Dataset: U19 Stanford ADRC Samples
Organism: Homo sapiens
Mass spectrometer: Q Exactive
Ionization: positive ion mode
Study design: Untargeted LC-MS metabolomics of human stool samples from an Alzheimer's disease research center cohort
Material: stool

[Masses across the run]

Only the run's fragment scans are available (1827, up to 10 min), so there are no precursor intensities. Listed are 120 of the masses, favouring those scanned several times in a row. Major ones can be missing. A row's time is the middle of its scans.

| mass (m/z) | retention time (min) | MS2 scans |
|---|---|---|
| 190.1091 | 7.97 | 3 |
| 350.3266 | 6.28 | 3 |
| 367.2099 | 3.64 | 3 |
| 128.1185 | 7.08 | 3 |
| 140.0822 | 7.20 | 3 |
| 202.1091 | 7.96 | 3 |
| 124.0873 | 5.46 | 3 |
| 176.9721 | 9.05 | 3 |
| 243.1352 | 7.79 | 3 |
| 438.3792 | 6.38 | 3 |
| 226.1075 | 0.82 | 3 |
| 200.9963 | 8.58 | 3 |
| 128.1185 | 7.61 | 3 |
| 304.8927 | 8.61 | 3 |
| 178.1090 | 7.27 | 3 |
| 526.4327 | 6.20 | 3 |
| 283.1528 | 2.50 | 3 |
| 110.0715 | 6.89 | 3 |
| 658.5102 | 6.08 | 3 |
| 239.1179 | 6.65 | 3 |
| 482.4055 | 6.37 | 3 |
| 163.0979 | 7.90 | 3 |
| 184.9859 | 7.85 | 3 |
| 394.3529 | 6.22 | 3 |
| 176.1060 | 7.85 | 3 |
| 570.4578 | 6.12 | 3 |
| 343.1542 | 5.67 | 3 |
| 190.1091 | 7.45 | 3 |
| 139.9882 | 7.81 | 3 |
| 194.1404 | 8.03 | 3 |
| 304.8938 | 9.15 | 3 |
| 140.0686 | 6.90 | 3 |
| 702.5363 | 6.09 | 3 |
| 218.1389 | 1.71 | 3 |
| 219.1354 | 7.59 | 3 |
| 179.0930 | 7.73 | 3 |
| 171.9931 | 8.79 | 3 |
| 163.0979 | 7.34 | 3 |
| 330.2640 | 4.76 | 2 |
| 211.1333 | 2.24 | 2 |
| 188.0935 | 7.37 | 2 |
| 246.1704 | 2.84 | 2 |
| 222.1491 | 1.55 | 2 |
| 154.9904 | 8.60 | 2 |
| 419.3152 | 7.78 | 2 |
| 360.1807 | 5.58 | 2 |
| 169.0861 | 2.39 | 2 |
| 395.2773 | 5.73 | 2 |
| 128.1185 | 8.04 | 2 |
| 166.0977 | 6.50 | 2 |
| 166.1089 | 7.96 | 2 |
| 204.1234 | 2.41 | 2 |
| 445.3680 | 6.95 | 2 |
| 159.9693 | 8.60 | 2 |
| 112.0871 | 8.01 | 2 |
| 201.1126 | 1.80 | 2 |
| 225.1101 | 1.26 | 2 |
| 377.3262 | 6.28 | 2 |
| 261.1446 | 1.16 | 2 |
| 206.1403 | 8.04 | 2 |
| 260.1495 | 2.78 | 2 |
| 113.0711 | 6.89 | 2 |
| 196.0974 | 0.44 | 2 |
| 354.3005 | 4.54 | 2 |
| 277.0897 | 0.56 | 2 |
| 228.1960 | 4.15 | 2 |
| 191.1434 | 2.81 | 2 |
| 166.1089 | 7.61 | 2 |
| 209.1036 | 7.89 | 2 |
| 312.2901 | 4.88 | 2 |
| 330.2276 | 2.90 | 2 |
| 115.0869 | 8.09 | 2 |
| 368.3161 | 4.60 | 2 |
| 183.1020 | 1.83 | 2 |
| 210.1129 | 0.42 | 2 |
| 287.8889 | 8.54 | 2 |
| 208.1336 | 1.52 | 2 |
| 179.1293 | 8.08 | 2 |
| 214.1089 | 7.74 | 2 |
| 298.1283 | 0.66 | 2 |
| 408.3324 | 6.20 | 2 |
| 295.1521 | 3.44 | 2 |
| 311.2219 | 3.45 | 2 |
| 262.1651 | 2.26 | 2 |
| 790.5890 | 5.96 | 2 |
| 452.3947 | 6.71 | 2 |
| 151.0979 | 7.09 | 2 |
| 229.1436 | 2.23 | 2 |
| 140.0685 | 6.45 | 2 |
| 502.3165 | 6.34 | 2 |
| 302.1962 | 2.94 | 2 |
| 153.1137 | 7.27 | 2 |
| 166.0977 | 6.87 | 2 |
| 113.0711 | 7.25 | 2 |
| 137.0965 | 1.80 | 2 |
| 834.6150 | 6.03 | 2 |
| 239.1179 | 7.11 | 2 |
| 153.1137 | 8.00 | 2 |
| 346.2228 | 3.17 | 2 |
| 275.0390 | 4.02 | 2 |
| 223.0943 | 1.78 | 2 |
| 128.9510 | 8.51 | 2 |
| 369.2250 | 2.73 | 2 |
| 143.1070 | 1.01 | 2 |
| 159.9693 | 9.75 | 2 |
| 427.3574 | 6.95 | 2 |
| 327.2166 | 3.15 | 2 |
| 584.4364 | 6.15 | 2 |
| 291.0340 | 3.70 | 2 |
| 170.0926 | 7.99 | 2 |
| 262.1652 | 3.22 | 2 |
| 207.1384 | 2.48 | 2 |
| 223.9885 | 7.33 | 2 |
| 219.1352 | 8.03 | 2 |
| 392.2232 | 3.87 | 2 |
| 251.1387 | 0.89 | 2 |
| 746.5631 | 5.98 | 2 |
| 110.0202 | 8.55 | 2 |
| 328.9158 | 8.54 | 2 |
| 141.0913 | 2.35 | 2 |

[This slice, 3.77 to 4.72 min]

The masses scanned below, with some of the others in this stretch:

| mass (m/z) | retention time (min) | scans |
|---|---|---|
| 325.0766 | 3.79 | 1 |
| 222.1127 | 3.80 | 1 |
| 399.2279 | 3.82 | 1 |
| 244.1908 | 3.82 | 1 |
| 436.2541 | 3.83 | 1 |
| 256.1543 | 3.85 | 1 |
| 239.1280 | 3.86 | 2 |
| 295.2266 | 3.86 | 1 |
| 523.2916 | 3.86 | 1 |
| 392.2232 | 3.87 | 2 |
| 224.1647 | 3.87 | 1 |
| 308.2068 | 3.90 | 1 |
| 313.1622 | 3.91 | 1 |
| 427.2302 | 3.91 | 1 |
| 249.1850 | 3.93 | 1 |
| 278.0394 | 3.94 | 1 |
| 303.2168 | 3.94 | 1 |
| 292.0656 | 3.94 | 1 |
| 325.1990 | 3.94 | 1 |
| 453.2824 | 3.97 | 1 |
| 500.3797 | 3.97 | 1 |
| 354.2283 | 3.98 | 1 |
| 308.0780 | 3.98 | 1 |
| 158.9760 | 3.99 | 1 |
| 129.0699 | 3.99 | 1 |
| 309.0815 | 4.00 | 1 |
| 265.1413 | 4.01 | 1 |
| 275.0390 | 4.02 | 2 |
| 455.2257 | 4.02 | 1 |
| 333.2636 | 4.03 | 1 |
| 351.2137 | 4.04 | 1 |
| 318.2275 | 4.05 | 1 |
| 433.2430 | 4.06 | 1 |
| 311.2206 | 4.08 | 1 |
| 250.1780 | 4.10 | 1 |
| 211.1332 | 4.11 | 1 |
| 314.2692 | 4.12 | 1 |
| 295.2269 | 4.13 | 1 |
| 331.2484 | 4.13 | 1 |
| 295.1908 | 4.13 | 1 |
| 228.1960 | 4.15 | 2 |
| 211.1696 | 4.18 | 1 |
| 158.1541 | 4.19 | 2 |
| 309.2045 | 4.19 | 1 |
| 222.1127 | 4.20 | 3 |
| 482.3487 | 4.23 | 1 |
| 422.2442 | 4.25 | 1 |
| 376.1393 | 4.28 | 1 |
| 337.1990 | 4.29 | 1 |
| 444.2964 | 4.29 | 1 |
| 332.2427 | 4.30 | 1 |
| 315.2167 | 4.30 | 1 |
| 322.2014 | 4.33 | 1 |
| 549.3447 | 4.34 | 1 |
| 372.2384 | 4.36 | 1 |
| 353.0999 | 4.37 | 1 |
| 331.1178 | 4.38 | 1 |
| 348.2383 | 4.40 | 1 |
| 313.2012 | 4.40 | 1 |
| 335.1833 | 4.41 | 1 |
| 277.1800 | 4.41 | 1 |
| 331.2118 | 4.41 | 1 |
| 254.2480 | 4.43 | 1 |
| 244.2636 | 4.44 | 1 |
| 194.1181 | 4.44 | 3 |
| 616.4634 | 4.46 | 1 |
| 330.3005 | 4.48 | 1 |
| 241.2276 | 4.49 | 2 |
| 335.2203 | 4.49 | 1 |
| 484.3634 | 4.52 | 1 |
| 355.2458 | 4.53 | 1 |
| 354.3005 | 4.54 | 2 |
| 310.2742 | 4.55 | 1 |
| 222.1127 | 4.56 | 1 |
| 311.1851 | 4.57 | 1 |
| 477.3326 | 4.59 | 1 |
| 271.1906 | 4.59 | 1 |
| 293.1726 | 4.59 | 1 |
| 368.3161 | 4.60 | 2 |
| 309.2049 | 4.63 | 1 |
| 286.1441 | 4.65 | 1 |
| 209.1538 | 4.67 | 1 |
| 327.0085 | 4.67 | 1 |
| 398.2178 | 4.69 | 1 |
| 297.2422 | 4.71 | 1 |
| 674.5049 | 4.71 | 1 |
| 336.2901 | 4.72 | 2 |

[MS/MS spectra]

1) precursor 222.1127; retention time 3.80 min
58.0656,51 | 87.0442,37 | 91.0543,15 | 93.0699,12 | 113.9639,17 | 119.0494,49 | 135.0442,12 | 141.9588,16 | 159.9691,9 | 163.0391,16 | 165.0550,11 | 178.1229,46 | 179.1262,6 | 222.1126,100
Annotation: Ion formula C12H16NO3+; adduct and structure open. Confidence 1.00.
Peaks: 58.0656 C3H8N+ | 87.0442 C4H7O2+ | 91.0543 C7H7+ | 93.0699 C7H9+ | 119.0494 C8H7O+ | 135.0442 C8H7O2+ | 163.0391 C9H7O3+ | 165.0550 C9H9O3+ | 178.1229 C11H16NO+ | 222.1126 C12H16NO3+ precursor

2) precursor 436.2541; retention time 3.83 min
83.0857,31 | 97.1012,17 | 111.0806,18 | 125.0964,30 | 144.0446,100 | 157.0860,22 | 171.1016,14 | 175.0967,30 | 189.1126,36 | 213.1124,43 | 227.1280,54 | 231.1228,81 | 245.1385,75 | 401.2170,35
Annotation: Ion formula C20H38NO9+; adduct and structure open. Confidence 0.98. Likely class: Glycerolipids.
Peaks: 83.0857 C6H11+ | 97.1012 C7H13+ | 111.0806 C7H11O+ | 125.0964 C8H13O+ | 157.0860 C8H13O3+ | 171.1016 C9H15O3+ | 175.0967 C8H15O4+ | 189.1126 C9H17O4+ | 213.1124 C11H17O4+ | 227.1280 C12H19O4+ | 231.1228 C11H19O5+ | 245.1385 C12H21O5+ | 401.2170 C20H33O8+

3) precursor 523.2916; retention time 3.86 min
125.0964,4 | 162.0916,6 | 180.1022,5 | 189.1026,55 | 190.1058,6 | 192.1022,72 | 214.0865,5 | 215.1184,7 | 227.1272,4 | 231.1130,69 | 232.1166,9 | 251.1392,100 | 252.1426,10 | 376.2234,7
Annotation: Formula candidates: C29H39N4O5+ 0.15. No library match.

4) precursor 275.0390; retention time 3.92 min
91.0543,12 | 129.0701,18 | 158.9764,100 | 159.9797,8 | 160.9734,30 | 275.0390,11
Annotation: Best ion formula, uncertain: C16H13Cl2+. Confidence 0.80.
Peaks: 91.0543 C7H7+ | 129.0701 C10H9+ | 158.9764 C7H5Cl2+ | 275.0390 C16H13Cl2+ precursor

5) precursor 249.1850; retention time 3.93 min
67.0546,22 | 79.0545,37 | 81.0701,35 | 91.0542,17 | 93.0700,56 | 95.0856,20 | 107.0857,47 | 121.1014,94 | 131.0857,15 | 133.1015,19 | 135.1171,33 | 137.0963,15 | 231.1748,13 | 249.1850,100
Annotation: Ion formula C16H25O2+; adduct and structure open. Confidence 1.00.
Peaks: 67.0546 C5H7+ | 79.0545 C6H7+ | 81.0701 C6H9+ | 91.0542 C7H7+ | 93.0700 C7H9+ | 95.0856 C7H11+ | 107.0857 C8H11+ | 121.1014 C9H13+ | 131.0857 C10H11+ | 133.1015 C10H13+ | 135.1171 C10H15+ | 137.0963 C9H13O+ | 231.1748 C16H23O+ | 249.1850 C16H25O2+ precursor

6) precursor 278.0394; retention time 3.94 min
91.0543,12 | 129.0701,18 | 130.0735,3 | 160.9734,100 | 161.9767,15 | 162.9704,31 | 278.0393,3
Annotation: Likely inorganic or metal-containing ion. Confidence 0.80.

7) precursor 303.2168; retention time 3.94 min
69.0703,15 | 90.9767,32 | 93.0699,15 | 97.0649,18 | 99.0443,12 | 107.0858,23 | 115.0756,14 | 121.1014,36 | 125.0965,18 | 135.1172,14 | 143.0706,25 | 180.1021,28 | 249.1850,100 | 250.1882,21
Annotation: Likely formula C16H30O5 ([M+H]+, ion C16H31O5+). Confidence 0.95.
Peaks: 69.0703 C5H9+ | 93.0699 C7H9+ | 97.0649 C6H9O+ | 99.0443 C5H7O2+ | 107.0858 C8H11+ | 115.0756 C6H11O2+ | 121.1014 C9H13+ | 125.0965 C8H13O+ | 135.1172 C10H15+ | 143.0706 C7H11O3+ | 249.1850 C16H25O2+

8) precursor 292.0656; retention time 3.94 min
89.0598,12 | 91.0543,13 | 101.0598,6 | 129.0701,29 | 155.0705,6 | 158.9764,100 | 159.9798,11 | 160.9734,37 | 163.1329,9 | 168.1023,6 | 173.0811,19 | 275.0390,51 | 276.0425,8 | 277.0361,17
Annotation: Ion formula C16H16Cl2N+; adduct and structure open. Confidence 0.99.
Peaks: 91.0543 C7H7+ | 129.0701 C10H9+ | 158.9764 C7H5Cl2+ | 275.0390 C16H13Cl2+

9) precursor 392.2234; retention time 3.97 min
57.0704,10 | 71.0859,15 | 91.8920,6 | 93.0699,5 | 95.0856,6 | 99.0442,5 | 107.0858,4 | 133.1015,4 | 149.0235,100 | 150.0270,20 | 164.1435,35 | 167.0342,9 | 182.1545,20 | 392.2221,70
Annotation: [M]+ of C25H30NO3. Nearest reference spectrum Trospium, O=C(OC1CC2CCC(C1)[N+]21CCCC1)C(O)(c1ccccc1)c1ccccc1; the fit is partial, so an isomer is as likely.
Peaks: 57.0704 C4H9+ | 71.0859 C5H11+ | 149.0235 C8H5O3+ | 164.1435 C11H18N+ | 182.1545 C11H20NO+ | 392.2221 C25H30NO3+ precursor

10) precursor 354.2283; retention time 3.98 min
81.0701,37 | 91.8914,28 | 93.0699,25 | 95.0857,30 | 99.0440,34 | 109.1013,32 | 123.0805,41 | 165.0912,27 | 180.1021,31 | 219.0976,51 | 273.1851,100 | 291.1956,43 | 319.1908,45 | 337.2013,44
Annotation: Ion formula C19H32NO5+; adduct and structure open. Confidence 0.97.
Peaks: 81.0701 C6H9+ | 93.0699 C7H9+ | 95.0857 C7H11+ | 99.0440 C5H7O2+ | 109.1013 C8H13+ | 123.0805 C8H11O+ | 165.0912 C10H13O2+ | 180.1021 C10H14NO2+ | 273.1851 C18H25O2+ | 291.1956 C18H27O3+ | 319.1908 C19H27O4+ | 337.2013 C19H29O5+

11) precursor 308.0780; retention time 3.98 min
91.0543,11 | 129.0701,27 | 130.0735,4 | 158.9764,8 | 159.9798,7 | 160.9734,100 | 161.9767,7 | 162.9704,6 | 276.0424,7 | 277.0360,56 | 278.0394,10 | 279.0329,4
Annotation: Precursor loses CH5N to 277.0360. Low-mass fragments fit 129.0701 C10H9+, 91.0543 C7H7+. Formula candidates: C15H18NO2S2+ 0.32. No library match.

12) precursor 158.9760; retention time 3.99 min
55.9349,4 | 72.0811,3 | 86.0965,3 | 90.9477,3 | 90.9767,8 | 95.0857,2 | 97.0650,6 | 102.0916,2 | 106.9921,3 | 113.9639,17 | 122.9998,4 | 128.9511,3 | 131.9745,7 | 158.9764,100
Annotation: Precursor loses HCl to 122.9998. No formula scored well. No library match.

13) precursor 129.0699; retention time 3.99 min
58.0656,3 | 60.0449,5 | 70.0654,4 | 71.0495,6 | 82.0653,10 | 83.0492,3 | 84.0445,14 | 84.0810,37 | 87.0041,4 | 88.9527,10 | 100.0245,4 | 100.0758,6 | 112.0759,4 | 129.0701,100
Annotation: No formula scored well. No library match.

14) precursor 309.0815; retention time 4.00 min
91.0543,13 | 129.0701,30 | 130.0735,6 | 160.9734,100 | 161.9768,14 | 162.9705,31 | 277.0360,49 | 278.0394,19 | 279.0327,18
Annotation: Low-mass fragments fit 91.0543 C7H7+. No formula scored well. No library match.

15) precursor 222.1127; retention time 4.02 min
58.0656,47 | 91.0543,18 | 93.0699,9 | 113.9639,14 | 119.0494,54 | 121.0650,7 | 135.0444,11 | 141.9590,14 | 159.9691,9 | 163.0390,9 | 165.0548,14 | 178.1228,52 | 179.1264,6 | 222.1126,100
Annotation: Ion formula C12H16NO3+; adduct and structure open. Confidence 1.00.
Peaks: 58.0656 C3H8N+ | 91.0543 C7H7+ | 93.0699 C7H9+ | 119.0494 C8H7O+ | 121.0650 C8H9O+ | 135.0444 C8H7O2+ | 163.0390 C9H7O3+ | 165.0548 C9H9O3+ | 178.1228 C11H16NO+ | 222.1126 C12H16NO3+ precursor

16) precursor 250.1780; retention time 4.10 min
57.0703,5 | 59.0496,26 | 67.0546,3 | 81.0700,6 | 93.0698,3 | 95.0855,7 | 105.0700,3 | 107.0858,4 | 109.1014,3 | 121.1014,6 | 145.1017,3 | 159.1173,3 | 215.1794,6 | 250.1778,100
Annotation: [M+Na]+ of C13H25NO2; a weak lead is 13-aminotridec-8-enoic acid, NCCCCC=CCCCCCCC(=O)O or something close to it. This ion alone may not settle the call. Confidence 0.62.
Peaks: 57.0703 C4H9+ | 59.0496 C3H7O+ | 67.0546 C5H7+ | 81.0700 C6H9+ | 93.0698 C7H9+ | 95.0855 C7H11+ | 105.0700 C8H9+ | 107.0858 C8H11+ | 109.1014 C8H13+ | 121.1014 C9H13+ | 145.1017 C11H13+ | 159.1173 C12H15+ | 250.1778 C13H25NNaO2+ precursor

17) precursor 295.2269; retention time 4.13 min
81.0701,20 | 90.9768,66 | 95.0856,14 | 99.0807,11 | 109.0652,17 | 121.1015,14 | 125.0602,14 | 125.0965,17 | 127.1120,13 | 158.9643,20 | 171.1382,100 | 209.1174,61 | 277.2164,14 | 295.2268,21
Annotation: Ion formula C18H31O3+; adduct and structure open. Confidence 1.00.
Peaks: 81.0701 C6H9+ | 95.0856 C7H11+ | 99.0807 C6H11O+ | 109.0652 C7H9O+ | 121.1015 C9H13+ | 125.0602 C7H9O2+ | 125.0965 C8H13O+ | 127.1120 C8H15O+ | 171.1382 C10H19O2+ | 209.1174 C12H17O3+ | 277.2164 C18H29O2+ | 295.2268 C18H31O3+ precursor

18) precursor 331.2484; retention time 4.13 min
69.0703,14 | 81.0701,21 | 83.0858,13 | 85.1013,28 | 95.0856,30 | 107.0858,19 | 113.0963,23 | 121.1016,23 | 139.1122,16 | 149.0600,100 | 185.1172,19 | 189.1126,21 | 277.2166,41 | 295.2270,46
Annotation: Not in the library, but it fragments like FA 18:1;O2 offset by +15.9949 = +O. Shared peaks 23, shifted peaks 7. That gives C18H34O5 ([M+H]+). Treat the relationship as a lead only.
Peaks: 69.0703 C5H9+ | 81.0701 C6H9+ | 83.0858 C6H11+ | 85.1013 C6H13+ | 95.0856 C7H11+ | 107.0858 C8H11+ | 113.0963 C7H13O+ | 121.1016 C9H13+ | 139.1122 C9H15O+ | 149.0600 C9H9O2+ | 277.2166 C18H29O2+ | 295.2270 C18H31O3+

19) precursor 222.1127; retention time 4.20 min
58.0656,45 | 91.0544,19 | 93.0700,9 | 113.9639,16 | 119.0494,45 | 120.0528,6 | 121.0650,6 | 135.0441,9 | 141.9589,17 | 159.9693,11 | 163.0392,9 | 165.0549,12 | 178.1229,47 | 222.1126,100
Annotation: Ion formula C12H16NO3+; adduct and structure open. Confidence 1.00.
Peaks: 58.0656 C3H8N+ | 91.0544 C7H7+ | 93.0700 C7H9+ | 119.0494 C8H7O+ | 121.0650 C8H9O+ | 135.0441 C8H7O2+ | 163.0392 C9H7O3+ | 165.0549 C9H9O3+ | 178.1229 C11H16NO+ | 222.1126 C12H16NO3+ precursor

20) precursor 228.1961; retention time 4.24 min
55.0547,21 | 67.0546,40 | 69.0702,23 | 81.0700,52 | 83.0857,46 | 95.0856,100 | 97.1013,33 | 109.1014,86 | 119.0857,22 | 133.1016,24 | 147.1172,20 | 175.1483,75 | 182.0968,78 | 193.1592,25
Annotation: Appears at about the same time as scan 16, and together they fit one molecule, C13H25NO2, as [M+Na]+ there and [M+H]+ here. So this ion is probably C13H26NO2+.
Peaks: 55.0547 C4H7+ | 67.0546 C5H7+ | 69.0702 C5H9+ | 81.0700 C6H9+ | 83.0857 C6H11+ | 95.0856 C7H11+ | 97.1013 C7H13+ | 109.1014 C8H13+ | 119.0857 C9H11+ | 133.1016 C10H13+ | 147.1172 C11H15+ | 175.1483 C13H19+ | 193.1592 C13H21O+

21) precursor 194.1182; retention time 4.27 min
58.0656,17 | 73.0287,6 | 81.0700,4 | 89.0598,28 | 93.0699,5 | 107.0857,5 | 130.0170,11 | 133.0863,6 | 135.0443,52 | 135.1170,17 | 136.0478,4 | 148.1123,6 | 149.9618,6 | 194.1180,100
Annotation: Ion formula C11H16NO2+; adduct and structure open. Confidence 1.00.
Peaks: 58.0656 C3H8N+ | 73.0287 C3H5O2+ | 81.0700 C6H9+ | 93.0699 C7H9+ | 107.0857 C8H11+ | 135.0443 C8H7O2+ | 135.1170 C10H15+ | 148.1123 C10H14N+ | 194.1180 C11H16NO2+ precursor
Structure candidates for C11H16NO2 [M]+, most likely first: (4-carboxyphenyl)methyl-trimethylazanium, C[N+](C)(C)Cc1ccc(C(=O)O)cc1: 0.15 | not listed: 0.85

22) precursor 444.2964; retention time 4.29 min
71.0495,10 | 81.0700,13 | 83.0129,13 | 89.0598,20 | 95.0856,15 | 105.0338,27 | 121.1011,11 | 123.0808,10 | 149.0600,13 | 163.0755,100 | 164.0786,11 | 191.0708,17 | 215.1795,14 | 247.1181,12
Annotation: Formula candidates: C23H42NO7+ 0.84. Assuming C23H42NO7+: peaks explained: 247.1181 C11H19O6+, 215.1795 C16H23+, 191.0708 C11H11O3+, 163.0755 C10H11O2+, 149.0600 C9H9O2+, 123.0808 C8H11O+, 121.1011 C9H13+, 105.0338 C7H5O+, 95.0856 C7H11+, 89.0598 C4H9O2+, 83.0129 C4H3O2+, 81.0700 C6H9+, 71.0495 C4H7O+. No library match.

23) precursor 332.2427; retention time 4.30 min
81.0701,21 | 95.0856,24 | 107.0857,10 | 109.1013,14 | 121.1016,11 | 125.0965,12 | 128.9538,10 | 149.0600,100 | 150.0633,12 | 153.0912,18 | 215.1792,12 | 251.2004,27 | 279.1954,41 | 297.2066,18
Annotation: [M+NH4]+ of C17H30O5; a weak lead is 5-oxoheptadecanedioic acid, O=C(O)CCCCCCCCCCCC(=O)CCCC(=O)O or something close to it. Confidence 0.51.
Peaks: 81.0701 C6H9+ | 95.0856 C7H11+ | 107.0857 C8H11+ | 109.1013 C8H13+ | 121.1016 C9H13+ | 125.0965 C8H13O+ | 149.0600 C9H9O2+ | 153.0912 C9H13O2+ | 215.1792 C16H23+ | 251.2004 C16H27O2+ | 279.1954 C17H27O3+ | 297.2066 C17H29O4+

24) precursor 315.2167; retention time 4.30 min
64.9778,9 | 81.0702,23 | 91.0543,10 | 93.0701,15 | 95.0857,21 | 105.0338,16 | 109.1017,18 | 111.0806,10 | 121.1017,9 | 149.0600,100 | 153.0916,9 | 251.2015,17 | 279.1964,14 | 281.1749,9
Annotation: Elutes with scan 23, and together they fit one molecule, C17H30O5, as [M+NH4]+ there and [M+H]+ here. The ion is then C17H31O5+.
Peaks: 81.0702 C6H9+ | 91.0543 C7H7+ | 93.0701 C7H9+ | 95.0857 C7H11+ | 105.0338 C7H5O+ | 109.1017 C8H13+ | 111.0806 C7H11O+ | 121.1017 C9H13+ | 149.0600 C9H9O2+ | 153.0916 C9H13O2+ | 251.2015 C16H27O2+ | 279.1964 C17H27O3+ | 281.1749 C16H25O4+

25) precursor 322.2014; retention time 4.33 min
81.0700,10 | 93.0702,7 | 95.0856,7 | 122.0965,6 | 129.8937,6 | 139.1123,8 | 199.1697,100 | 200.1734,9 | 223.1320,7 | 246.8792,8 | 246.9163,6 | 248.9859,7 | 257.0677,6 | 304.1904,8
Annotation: Best ion formula, uncertain: C18H28NO4+. Confidence 0.80.
Peaks: 81.0700 C6H9+ | 93.0702 C7H9+ | 95.0856 C7H11+ | 122.0965 C8H12N+ | 139.1123 C9H15O+ | 199.1697 C12H23O2+ | 304.1904 C18H26NO3+

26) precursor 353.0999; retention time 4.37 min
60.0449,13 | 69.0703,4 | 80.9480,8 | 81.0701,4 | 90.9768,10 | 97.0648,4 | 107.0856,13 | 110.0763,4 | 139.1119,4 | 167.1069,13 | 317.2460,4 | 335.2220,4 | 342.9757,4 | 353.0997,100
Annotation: Best ion formula, uncertain: C18H18NaO6+. This scan alone may not settle the call.

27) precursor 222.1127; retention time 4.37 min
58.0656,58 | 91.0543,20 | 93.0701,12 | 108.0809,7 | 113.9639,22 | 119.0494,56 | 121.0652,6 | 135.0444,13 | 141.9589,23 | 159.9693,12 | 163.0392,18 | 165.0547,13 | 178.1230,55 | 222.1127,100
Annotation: Ion formula C12H16NO3+; adduct and structure open. Confidence 1.00.
Peaks: 58.0656 C3H8N+ | 91.0543 C7H7+ | 93.0701 C7H9+ | 108.0809 C7H10N+ | 119.0494 C8H7O+ | 121.0652 C8H9O+ | 135.0444 C8H7O2+ | 163.0392 C9H7O3+ | 165.0547 C9H9O3+ | 178.1230 C11H16NO+ | 222.1127 C12H16NO3+ precursor

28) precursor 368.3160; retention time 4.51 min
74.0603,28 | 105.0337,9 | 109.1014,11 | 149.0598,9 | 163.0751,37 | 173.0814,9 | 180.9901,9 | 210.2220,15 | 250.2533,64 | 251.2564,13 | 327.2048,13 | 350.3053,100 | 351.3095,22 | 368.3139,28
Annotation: Likely formula C22H41NO3 ([M+H]+, ion C22H42NO3+). Confidence 0.70.
Peaks: 74.0603 C3H8NO+ | 105.0337 C7H5O+ | 109.1014 C8H13+ | 149.0598 C9H9O2+ | 163.0751 C10H11O2+ | 210.2220 C14H28N+ | 250.2533 C17H32N+ | 350.3053 C22H40NO2+ | 368.3139 C22H42NO3+ precursor

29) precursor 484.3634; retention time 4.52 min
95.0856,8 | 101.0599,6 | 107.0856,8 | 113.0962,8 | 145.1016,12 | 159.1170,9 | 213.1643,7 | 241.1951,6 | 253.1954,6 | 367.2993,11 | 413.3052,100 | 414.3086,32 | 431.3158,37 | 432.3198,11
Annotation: Likely formula C27H46O6 ([M+NH4]+, ion C27H50NO6+). Confidence 0.96.
Peaks: 95.0856 C7H11+ | 101.0599 C5H9O2+ | 107.0856 C8H11+ | 113.0962 C7H13O+ | 145.1016 C11H13+ | 159.1170 C12H15+ | 213.1643 C16H21+ | 241.1951 C18H25+ | 253.1954 C19H25+ | 367.2993 C26H39O+ | 413.3052 C27H41O3+ | 431.3158 C27H43O4+
Structure candidates for C27H46O6 [M+NH4]+, most likely first: CC(CCC(O)C(C)C(=O)O)C1CCC2C3C(O)CC4CC(O)CCC4(C)C3CC(O)C12C: 0.13 | CC(CCCC(C)(O)C(=O)O)C1CCC2C3C(O)CC4CC(O)CCC4(C)C3CC(O)C12C: 0.11 | CC(CCC(O)C(C)C(=O)O)C1C(O)CC2C3C(O)CC4CC(O)CCC4(C)C3CCC21C: 0.03 | not listed: 0.73

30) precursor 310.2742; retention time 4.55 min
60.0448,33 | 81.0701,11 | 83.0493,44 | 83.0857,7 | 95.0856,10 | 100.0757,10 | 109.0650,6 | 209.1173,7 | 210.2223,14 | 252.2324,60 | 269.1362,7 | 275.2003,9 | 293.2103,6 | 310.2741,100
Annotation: Ion formula C19H36NO2+; adduct and structure open. Confidence 0.96.
Peaks: 60.0448 C2H6NO+ | 81.0701 C6H9+ | 83.0493 C5H7O+ | 83.0857 C6H11+ | 95.0856 C7H11+ | 100.0757 C5H10NO+ | 109.0650 C7H9O+ | 210.2223 C14H28N+ | 252.2324 C16H30NO+ | 310.2741 C19H36NO2+ precursor

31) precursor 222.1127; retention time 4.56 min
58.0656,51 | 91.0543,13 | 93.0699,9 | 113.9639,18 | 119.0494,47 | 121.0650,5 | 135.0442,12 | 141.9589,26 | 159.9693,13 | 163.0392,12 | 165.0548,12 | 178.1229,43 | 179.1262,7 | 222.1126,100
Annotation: Ion formula C12H16NO3+; adduct and structure open. Confidence 1.00.
Peaks: 58.0656 C3H8N+ | 91.0543 C7H7+ | 93.0699 C7H9+ | 119.0494 C8H7O+ | 121.0650 C8H9O+ | 135.0442 C8H7O2+ | 163.0392 C9H7O3+ | 165.0548 C9H9O3+ | 178.1229 C11H16NO+ | 222.1126 C12H16NO3+ precursor

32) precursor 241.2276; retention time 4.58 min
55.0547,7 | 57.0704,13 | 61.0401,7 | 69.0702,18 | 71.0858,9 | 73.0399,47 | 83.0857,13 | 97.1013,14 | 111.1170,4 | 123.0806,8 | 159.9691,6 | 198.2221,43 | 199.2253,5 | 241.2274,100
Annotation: Likely formula C14H28N2O ([M+H]+, ion C14H29N2O+). Confidence 0.88.
Peaks: 55.0547 C4H7+ | 57.0704 C4H9+ | 69.0702 C5H9+ | 71.0858 C5H11+ | 73.0399 C2H5N2O+ | 83.0857 C6H11+ | 97.1013 C7H13+ | 111.1170 C8H15+ | 123.0806 C8H11O+ | 198.2221 C13H28N+ | 241.2274 C14H29N2O+ precursor
Structure candidates for C14H28N2O [M+H]+, most likely first: 5,5-dipentyl-1,3-diazinan-2-one, CCCCCC1(CCCCC)CNC(=O)NC1: 0.08 | 4-undecylimidazolidin-2-one, CCCCCCCCCCCC1CNC(=O)N1: 0.08 | not listed: 0.84

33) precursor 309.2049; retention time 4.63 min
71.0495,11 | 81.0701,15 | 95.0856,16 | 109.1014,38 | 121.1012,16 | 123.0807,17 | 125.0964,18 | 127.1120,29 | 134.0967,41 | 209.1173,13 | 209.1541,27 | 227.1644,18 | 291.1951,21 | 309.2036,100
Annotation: Precursor loses H2O to 291.1951. Low-mass fragments fit 134.0967 C9H12N+, 127.1120 C8H15O+, 125.0964 C8H13O+, 123.0807 C8H11O+, 121.1012 C9H13+, 109.1014 C8H13+, 95.0856 C7H11+, 81.0701 C6H9+, 71.0495 C4H7O+. No formula scored well. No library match.

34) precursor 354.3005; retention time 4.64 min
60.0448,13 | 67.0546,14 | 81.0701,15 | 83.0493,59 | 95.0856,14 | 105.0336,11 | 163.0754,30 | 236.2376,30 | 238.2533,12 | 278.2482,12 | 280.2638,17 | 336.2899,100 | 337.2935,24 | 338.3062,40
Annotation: Likely formula C21H39NO3 ([M+H]+, ion C21H40NO3+). Confidence 0.91.
Peaks: 60.0448 C2H6NO+ | 67.0546 C5H7+ | 81.0701 C6H9+ | 83.0493 C5H7O+ | 95.0856 C7H11+ | 105.0336 C7H5O+ | 163.0754 C10H11O2+ | 236.2376 C16H30N+ | 238.2533 C16H32N+ | 278.2482 C18H32NO+ | 280.2638 C18H34NO+ | 336.2899 C21H38NO2+

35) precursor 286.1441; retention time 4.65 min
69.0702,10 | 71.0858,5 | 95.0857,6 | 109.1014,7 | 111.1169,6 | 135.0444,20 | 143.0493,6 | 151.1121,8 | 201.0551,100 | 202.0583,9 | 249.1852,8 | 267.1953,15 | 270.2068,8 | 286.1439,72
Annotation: Ion formula C17H20NO3+; adduct and structure open. Confidence 0.98. Likely class: Benzodioxoles. This scan alone may not settle the call.
Peaks: 69.0702 C5H9+ | 71.0858 C5H11+ | 95.0857 C7H11+ | 109.1014 C8H13+ | 111.1169 C8H15+ | 135.0444 C8H7O2+ | 143.0493 C10H7O+ | 151.1121 C10H15O+ | 201.0551 C12H9O3+ | 286.1439 C17H20NO3+ precursor

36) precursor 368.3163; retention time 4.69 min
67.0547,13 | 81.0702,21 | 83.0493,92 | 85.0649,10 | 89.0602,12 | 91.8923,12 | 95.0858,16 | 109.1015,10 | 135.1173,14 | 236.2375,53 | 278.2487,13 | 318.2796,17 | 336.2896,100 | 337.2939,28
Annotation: Likely formula C22H41NO3 ([M+H]+, ion C22H42NO3+). Confidence 0.93.
Peaks: 67.0547 C5H7+ | 81.0702 C6H9+ | 83.0493 C5H7O+ | 85.0649 C5H9O+ | 95.0858 C7H11+ | 109.1015 C8H13+ | 135.1173 C10H15+ | 236.2375 C16H30N+ | 278.2487 C18H32NO+ | 318.2796 C21H36NO+ | 336.2896 C21H38NO2+

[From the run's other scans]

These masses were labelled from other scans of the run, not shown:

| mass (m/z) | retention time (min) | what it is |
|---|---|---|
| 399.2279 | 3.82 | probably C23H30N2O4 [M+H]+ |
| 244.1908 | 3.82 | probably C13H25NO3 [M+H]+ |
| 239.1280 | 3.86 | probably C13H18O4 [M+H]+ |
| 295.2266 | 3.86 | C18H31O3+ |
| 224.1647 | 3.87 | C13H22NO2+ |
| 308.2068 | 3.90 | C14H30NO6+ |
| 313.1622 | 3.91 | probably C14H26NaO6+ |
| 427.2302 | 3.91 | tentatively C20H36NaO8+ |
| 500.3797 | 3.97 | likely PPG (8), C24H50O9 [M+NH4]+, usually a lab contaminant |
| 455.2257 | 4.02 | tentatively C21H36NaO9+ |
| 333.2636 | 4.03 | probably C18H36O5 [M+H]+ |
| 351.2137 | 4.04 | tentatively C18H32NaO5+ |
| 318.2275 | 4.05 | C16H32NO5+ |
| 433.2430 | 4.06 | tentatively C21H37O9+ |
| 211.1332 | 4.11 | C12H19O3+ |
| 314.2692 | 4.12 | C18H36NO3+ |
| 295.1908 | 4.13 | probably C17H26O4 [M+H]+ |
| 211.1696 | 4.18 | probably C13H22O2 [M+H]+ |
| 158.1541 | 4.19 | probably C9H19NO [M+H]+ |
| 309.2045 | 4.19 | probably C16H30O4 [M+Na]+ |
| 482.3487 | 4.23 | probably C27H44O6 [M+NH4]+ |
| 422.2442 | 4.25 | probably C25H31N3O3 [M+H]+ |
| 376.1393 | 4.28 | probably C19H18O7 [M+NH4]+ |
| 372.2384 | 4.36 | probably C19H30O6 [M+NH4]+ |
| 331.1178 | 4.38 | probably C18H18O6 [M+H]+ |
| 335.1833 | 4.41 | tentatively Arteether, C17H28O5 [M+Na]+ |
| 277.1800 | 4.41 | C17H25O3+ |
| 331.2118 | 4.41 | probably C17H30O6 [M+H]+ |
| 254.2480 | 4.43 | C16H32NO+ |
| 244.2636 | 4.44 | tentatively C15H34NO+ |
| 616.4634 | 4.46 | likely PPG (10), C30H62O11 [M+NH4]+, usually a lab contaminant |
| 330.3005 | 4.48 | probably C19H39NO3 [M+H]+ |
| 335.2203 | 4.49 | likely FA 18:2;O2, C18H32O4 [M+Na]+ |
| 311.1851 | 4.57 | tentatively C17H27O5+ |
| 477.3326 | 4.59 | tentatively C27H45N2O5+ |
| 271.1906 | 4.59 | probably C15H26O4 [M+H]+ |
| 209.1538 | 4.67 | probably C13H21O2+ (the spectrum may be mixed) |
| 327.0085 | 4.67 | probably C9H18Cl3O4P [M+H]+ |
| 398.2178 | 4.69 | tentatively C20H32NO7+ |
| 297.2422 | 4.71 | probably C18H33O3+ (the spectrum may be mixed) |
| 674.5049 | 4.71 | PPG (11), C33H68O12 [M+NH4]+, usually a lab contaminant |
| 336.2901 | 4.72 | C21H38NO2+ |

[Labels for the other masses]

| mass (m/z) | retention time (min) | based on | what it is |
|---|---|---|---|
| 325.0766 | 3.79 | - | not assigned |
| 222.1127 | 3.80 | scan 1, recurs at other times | C12H16NO3+ (perhaps background, or a peak's tail) |
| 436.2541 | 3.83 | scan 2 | C20H38NO9+ |
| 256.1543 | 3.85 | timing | probably [M+NH4]+ of the molecule that gives 239.1280 (C13H18O4) |
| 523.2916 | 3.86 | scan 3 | not assigned |
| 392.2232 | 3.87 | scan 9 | tentatively Trospium or an isomer, C25H30NO3 [M]+ |
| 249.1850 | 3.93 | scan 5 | C16H25O2+ |
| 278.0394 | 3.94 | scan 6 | probably an inorganic or metal-containing ion |
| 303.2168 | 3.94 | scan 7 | probably C16H30O5 [M+H]+ |
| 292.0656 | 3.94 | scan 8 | C16H16Cl2N+ |
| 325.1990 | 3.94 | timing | probably [M+Na]+ of the molecule that gives 303.2168 (C16H30O5) |
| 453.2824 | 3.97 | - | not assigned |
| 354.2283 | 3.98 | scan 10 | C19H32NO5+ |
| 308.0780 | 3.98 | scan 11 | not assigned |
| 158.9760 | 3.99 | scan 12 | not assigned |
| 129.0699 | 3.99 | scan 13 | not assigned |
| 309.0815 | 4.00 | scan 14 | not assigned |
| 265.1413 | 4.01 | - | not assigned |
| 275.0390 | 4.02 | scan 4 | tentatively C16H13Cl2+ |
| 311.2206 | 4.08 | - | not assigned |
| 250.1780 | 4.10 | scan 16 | tentatively 13-aminotridec-8-enoic acid or an isomer, C13H25NO2 [M+Na]+ |
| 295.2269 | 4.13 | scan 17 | C18H31O3+ |
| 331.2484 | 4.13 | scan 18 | probably C18H34O5 [M+H]+ |
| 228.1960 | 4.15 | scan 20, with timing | probably [M+H]+ of the molecule that gives 250.1780 (tentatively 13-aminotridec-8-enoic acid or an isomer) |
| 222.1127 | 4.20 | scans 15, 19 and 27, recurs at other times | C12H16NO3+ (perhaps background, or a peak's tail) |
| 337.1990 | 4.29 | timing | probably [M+Na]+ of the molecule that gives 332.2427 (tentatively 5-oxoheptadecanedioic acid or an isomer) |
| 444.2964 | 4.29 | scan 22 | not assigned |
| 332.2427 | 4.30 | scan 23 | tentatively 5-oxoheptadecanedioic acid or an isomer, C17H30O5 [M+NH4]+ |
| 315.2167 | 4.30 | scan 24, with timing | probably [M+H]+ of the molecule that gives 332.2427 (tentatively 5-oxoheptadecanedioic acid or an isomer) |
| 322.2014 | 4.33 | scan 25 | tentatively C18H28NO4+ |
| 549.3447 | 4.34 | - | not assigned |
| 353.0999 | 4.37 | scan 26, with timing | probably [M+Na]+ of the molecule that gives 331.1178 (C18H18O6) |
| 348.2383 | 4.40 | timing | probably [M+NH4]+ of the molecule that gives 331.2118 (C17H30O6) |
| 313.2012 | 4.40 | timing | probably [M+H]+ of the molecule that gives 335.1833 (tentatively Arteether) |
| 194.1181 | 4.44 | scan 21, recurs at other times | C11H16NO2+ (perhaps background, or a peak's tail) |
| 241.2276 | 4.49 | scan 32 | probably C14H28N2O [M+H]+ |
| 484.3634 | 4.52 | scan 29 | probably C27H46O6 [M+NH4]+ |
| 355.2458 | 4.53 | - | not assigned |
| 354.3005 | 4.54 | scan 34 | probably C21H39NO3 [M+H]+ |
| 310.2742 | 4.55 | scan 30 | C19H36NO2+ |
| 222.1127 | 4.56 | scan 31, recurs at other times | C12H16NO3+ (perhaps background, or a peak's tail) |
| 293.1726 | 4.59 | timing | probably [M+Na]+ of the molecule that gives 271.1906 (C15H26O4) |
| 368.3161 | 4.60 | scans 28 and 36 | probably C22H41NO3 [M+H]+ |
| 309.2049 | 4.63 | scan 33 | not assigned |
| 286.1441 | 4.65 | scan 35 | probably C17H20NO3+ |

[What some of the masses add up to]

- At 3.86 min, 2 masses probably come from one molecule, C13H18O4: 239.1280 [M+H]+ and 256.1543 [M+NH4]+.
- At 3.94 min, 2 masses probably come from one molecule, C16H30O5: 303.2168 [M+H]+ and 325.1990 [M+Na]+.
- At 4.10 min, 2 masses probably come from one molecule, tentatively 13-aminotridec-8-enoic acid or an isomer (C13H25NO2): 250.1780 [M+Na]+ and 228.1960 [M+H]+.
- At 4.30 min, 3 masses probably come from one molecule, tentatively 5-oxoheptadecanedioic acid or an isomer (C17H30O5): 332.2427 [M+NH4]+, 315.2167 [M+H]+ and 337.1990 [M+Na]+.
- At 4.38 min, 2 masses probably come from one molecule, C18H18O6: 331.1178 [M+H]+ and 353.0999 [M+Na]+.
- At 4.41 min, 2 masses probably come from one molecule, tentatively Arteether (C17H28O5): 335.1833 [M+Na]+ and 313.2012 [M+H]+.
- At 4.41 min, 2 masses probably come from one molecule, C17H30O6: 331.2118 [M+H]+ and 348.2383 [M+NH4]+.
- At 4.59 min, 2 masses probably come from one molecule, C15H26O4: 271.1906 [M+H]+ and 293.1726 [M+Na]+.